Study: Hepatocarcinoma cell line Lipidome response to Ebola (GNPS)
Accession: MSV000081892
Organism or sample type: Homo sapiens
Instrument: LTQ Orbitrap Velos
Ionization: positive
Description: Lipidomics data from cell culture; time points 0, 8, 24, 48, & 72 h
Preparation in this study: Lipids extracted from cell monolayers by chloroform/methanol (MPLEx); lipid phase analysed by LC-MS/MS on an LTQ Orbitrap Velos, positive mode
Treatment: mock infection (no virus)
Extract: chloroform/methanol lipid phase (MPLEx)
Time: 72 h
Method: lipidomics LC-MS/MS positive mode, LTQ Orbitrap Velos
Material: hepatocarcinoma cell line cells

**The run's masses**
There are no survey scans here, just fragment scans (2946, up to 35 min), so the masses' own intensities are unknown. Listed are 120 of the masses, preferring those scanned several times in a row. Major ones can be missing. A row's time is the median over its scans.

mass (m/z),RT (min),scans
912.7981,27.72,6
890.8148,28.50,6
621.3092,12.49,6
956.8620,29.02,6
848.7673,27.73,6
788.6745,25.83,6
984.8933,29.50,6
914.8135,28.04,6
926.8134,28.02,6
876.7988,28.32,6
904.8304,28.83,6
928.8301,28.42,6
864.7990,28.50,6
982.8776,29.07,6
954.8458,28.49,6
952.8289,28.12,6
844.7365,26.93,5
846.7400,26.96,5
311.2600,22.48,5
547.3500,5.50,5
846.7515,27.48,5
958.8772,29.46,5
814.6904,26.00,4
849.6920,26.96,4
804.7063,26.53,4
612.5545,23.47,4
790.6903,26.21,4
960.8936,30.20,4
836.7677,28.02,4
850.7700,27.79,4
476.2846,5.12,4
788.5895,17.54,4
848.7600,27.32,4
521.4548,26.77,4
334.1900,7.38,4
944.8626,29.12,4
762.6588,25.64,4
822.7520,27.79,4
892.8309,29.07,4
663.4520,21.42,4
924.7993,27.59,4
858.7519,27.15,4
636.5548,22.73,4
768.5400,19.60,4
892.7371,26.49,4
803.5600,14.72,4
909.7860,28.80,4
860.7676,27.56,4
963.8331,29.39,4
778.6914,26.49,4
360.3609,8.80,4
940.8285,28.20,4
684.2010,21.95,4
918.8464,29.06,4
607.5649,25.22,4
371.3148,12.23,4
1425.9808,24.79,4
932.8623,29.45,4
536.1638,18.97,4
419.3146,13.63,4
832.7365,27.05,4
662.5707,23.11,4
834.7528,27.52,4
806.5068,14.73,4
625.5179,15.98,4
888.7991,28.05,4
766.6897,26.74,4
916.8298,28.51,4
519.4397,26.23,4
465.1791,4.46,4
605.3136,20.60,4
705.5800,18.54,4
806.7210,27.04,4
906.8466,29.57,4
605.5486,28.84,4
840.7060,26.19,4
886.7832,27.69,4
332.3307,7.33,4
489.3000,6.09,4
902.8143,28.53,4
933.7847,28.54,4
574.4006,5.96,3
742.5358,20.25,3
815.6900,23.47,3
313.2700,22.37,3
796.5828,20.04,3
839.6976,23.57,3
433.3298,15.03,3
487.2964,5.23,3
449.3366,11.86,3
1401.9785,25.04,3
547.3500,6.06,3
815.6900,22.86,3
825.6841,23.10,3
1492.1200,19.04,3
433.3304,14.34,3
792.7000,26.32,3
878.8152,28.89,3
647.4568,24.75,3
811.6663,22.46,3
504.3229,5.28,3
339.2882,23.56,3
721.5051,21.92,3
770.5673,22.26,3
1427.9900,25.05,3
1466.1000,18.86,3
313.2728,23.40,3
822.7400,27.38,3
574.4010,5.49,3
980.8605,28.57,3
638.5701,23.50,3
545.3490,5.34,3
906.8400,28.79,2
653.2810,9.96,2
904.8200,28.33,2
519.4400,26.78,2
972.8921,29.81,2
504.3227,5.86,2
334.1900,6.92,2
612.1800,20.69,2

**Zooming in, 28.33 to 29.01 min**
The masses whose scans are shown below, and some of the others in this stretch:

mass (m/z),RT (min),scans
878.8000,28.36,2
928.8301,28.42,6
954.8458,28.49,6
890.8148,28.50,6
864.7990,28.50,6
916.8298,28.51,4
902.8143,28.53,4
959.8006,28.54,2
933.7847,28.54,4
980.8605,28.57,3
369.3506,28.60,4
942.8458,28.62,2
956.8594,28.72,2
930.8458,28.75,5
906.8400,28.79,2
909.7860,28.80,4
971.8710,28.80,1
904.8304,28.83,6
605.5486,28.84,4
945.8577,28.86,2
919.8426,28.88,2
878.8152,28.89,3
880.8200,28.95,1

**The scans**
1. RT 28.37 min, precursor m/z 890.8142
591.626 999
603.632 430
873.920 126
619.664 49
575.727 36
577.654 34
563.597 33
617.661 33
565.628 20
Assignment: Ion formula C56H108NO6+; adduct and structure open. A better scan would help confirm this.

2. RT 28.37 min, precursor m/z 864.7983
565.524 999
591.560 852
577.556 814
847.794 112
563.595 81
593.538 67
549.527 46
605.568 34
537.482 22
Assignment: Ion formula probably C54H106NO6+. A better scan would help confirm this.
Annotated peaks:
577.556 C38H73O3+

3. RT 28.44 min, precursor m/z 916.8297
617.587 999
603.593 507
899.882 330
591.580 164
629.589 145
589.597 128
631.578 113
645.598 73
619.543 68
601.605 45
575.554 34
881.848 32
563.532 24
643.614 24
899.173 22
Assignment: Ion formula probably C58H110NO6+.
Annotated peaks:
617.587 C41H77O3+
629.589 C42H77O3+

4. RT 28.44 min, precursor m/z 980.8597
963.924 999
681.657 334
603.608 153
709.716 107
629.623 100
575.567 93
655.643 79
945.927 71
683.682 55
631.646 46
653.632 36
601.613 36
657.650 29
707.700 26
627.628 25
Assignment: Ion formula probably C63H114NO6+. A better scan would help confirm this. Some main peaks are unassigned, so the spectrum may be mixed.

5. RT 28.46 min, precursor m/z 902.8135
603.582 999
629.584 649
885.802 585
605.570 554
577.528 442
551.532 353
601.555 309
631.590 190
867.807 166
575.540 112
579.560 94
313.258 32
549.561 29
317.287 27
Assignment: C57H108NO6+; most likely C57H104O6 as [M+NH4]+. No structure assigned.

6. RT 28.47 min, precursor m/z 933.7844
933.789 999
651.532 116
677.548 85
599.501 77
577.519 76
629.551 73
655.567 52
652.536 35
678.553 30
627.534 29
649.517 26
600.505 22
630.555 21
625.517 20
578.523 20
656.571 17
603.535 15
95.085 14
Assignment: C59H106NaO6+; most likely C59H106O6 as [M+Na]+. No structure assigned. Likely class: Glycerolipids.
Annotated peaks:
95.085 C7H11+
577.519 C37H69O4+
603.535 C39H71O4+
629.551 C41H73O4+
649.517 C41H70NaO4+
655.567 C43H75O4+
677.548 C43H74NaO4+
933.789 C59H106NaO6+ (precursor)

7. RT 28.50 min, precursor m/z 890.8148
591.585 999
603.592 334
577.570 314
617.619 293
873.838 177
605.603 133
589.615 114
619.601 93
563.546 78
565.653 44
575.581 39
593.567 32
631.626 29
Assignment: Ion formula probably C56H108NO6+. A better scan would help confirm this.

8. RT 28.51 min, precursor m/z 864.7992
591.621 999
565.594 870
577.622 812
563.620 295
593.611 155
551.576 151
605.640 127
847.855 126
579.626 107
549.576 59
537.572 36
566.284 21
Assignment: Ion formula C54H106NO6+; adduct and structure open. A better scan would help confirm this.

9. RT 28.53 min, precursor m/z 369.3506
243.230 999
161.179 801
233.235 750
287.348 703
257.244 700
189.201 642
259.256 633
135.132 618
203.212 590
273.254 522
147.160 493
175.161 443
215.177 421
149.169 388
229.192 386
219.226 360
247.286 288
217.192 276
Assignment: Ion formula C27H45+; adduct and structure open. A better scan would help confirm this. Some main peaks are unassigned, so the spectrum may be mixed.

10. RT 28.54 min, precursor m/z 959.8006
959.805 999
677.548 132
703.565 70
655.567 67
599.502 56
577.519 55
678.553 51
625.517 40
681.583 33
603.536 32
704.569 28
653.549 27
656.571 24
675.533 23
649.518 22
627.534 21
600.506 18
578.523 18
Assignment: Ion formula probably C61H108NaO6+.
Annotated peaks:
577.519 C37H69O4+
603.536 C39H71O4+
655.567 C43H75O4+
675.533 C43H72NaO4+
681.583 C45H77O4+
703.565 C45H76NaO4+
959.805 C61H108NaO6+ (precursor)

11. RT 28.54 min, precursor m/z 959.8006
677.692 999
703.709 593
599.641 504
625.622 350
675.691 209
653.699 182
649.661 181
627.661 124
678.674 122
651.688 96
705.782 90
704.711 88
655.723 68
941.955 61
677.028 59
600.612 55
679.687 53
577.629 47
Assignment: Ion formula probably C61H108NaO6+.
Annotated peaks:
577.629 C40H81O+
705.782 C49H101O+

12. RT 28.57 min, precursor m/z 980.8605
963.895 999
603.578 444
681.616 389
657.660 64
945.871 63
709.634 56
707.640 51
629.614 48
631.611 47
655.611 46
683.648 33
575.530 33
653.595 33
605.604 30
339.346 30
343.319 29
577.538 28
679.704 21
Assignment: Ion formula probably C63H114NO6+. Some main peaks are unassigned, so the spectrum may be mixed.

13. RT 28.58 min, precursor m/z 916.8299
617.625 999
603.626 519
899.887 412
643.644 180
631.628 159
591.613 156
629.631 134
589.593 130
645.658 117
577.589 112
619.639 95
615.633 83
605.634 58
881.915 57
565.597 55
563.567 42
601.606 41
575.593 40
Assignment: Ion formula probably C58H110NO6+.

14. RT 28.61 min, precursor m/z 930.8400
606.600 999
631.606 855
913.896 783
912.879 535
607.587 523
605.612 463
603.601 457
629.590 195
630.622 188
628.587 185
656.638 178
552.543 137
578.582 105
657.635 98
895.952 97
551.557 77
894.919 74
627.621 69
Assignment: Ion formula probably C59H110NO6+. What was isolated is the M+2 isotope of that ion.

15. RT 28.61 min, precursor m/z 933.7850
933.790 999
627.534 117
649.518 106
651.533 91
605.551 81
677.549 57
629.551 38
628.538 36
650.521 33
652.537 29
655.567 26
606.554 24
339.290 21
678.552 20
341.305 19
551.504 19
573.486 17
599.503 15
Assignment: Ion formula probably C59H106NaO6+.
Annotated peaks:
339.290 C21H39O3+
341.305 C21H41O3+
551.504 C35H67O4+
605.551 C39H73O4+
629.551 C41H73O4+
649.518 C41H70NaO4+
655.567 C43H75O4+
677.549 C43H74NaO4+
933.790 C59H106NaO6+ (precursor)

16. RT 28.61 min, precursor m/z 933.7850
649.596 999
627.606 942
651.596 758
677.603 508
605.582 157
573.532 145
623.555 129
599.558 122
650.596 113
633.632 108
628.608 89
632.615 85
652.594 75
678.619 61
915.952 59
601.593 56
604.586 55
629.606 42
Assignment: Ion formula probably C59H106NaO6+. A better scan would help confirm this.

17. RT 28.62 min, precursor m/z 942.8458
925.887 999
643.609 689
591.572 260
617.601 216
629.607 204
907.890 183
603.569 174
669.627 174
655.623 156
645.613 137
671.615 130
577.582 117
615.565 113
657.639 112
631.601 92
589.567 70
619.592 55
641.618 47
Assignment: Ion formula probably C60H112NO6+.

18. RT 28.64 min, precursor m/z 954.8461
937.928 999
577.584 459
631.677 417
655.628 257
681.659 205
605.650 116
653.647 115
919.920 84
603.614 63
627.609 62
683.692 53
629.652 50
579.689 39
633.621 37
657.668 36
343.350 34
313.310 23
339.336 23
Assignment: Ion formula probably C61H112NO6+. A better scan would help confirm this.

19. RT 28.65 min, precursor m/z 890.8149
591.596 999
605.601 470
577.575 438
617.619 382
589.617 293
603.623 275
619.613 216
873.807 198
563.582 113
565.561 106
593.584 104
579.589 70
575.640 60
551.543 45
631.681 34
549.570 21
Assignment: Ion formula probably C56H108NO6+.

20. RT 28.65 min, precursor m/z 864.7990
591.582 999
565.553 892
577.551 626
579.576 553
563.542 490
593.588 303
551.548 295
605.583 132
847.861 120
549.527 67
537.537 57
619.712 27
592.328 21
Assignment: Ion formula probably C54H106NO6+.

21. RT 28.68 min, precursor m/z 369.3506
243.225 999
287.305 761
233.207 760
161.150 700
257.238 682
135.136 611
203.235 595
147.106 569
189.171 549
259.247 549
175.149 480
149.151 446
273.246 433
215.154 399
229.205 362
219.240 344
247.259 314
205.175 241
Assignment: Ion formula probably C27H45+. A better scan would help confirm this. Some main peaks are unassigned, so the spectrum may be mixed.

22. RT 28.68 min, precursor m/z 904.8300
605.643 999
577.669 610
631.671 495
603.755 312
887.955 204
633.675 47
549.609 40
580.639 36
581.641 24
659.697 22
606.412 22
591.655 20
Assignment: Ion formula probably C57H110NO6+.

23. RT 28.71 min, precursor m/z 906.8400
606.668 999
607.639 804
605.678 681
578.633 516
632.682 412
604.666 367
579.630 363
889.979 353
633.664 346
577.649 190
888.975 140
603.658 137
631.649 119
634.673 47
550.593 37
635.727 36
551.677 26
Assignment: Ion formula probably C57H110NO6+. What was isolated is the M+2 isotope of that ion.

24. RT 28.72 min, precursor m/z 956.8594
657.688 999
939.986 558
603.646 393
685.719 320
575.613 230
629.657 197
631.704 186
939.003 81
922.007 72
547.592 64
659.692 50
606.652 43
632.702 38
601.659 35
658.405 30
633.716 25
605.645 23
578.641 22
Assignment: Ion formula probably C61H114NO6+.

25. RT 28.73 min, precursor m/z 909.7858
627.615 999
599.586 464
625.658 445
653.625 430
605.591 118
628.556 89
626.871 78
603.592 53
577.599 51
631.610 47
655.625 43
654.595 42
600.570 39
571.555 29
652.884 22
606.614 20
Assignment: Ion formula C57H106NaO6+; adduct and structure open. A better scan would help confirm this.

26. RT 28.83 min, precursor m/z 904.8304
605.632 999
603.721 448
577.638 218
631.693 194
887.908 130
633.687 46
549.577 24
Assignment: Ion formula probably C57H110NO6+.

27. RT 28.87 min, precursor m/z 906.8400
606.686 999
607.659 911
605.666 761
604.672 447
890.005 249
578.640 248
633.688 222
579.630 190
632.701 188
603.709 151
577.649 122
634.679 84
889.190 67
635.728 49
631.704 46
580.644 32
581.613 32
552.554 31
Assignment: Ion formula probably C57H110NO6+. What was isolated is the M+2 isotope of that ion.

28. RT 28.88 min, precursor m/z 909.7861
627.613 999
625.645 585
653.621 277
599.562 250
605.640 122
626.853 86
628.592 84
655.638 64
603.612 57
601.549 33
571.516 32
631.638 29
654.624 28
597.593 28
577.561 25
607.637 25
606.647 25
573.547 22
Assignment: Ion formula C57H106NaO6+; adduct and structure open. A better scan would help confirm this.

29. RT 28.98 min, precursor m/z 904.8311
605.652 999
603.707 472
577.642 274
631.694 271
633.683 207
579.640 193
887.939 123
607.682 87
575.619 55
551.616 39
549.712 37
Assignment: Ion formula probably C57H110NO6+.

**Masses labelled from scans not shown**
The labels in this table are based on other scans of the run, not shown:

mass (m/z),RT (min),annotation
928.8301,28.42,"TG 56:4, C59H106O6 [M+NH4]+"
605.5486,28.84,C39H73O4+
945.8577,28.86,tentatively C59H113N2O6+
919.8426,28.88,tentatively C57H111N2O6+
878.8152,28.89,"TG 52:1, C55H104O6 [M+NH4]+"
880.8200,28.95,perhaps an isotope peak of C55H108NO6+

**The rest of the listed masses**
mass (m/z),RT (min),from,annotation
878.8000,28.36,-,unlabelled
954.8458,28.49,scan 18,tentatively C61H112NO6+
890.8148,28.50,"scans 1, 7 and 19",probably C56H108NO6+
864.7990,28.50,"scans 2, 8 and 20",tentatively C54H106NO6+
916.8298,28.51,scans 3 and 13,tentatively C58H110NO6+
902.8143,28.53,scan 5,probably C57H104O6 [M+NH4]+
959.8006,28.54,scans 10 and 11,tentatively C61H108NaO6+
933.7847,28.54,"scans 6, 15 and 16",probably C59H106O6 [M+Na]+
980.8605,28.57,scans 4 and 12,tentatively C63H114NO6+ (the spectrum may be mixed)
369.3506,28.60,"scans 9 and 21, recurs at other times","probably C27H45+ (the spectrum may be mixed) (perhaps background, or a peak's tail)"
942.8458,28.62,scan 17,tentatively C60H112NO6+
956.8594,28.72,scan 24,tentatively C61H114NO6+
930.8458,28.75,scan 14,perhaps an isotope peak of C59H110NO6+
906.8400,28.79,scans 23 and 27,perhaps an isotope peak of C57H110NO6+
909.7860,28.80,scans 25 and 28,probably C57H106NaO6+
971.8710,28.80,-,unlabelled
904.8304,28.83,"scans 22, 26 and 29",tentatively C57H110NO6+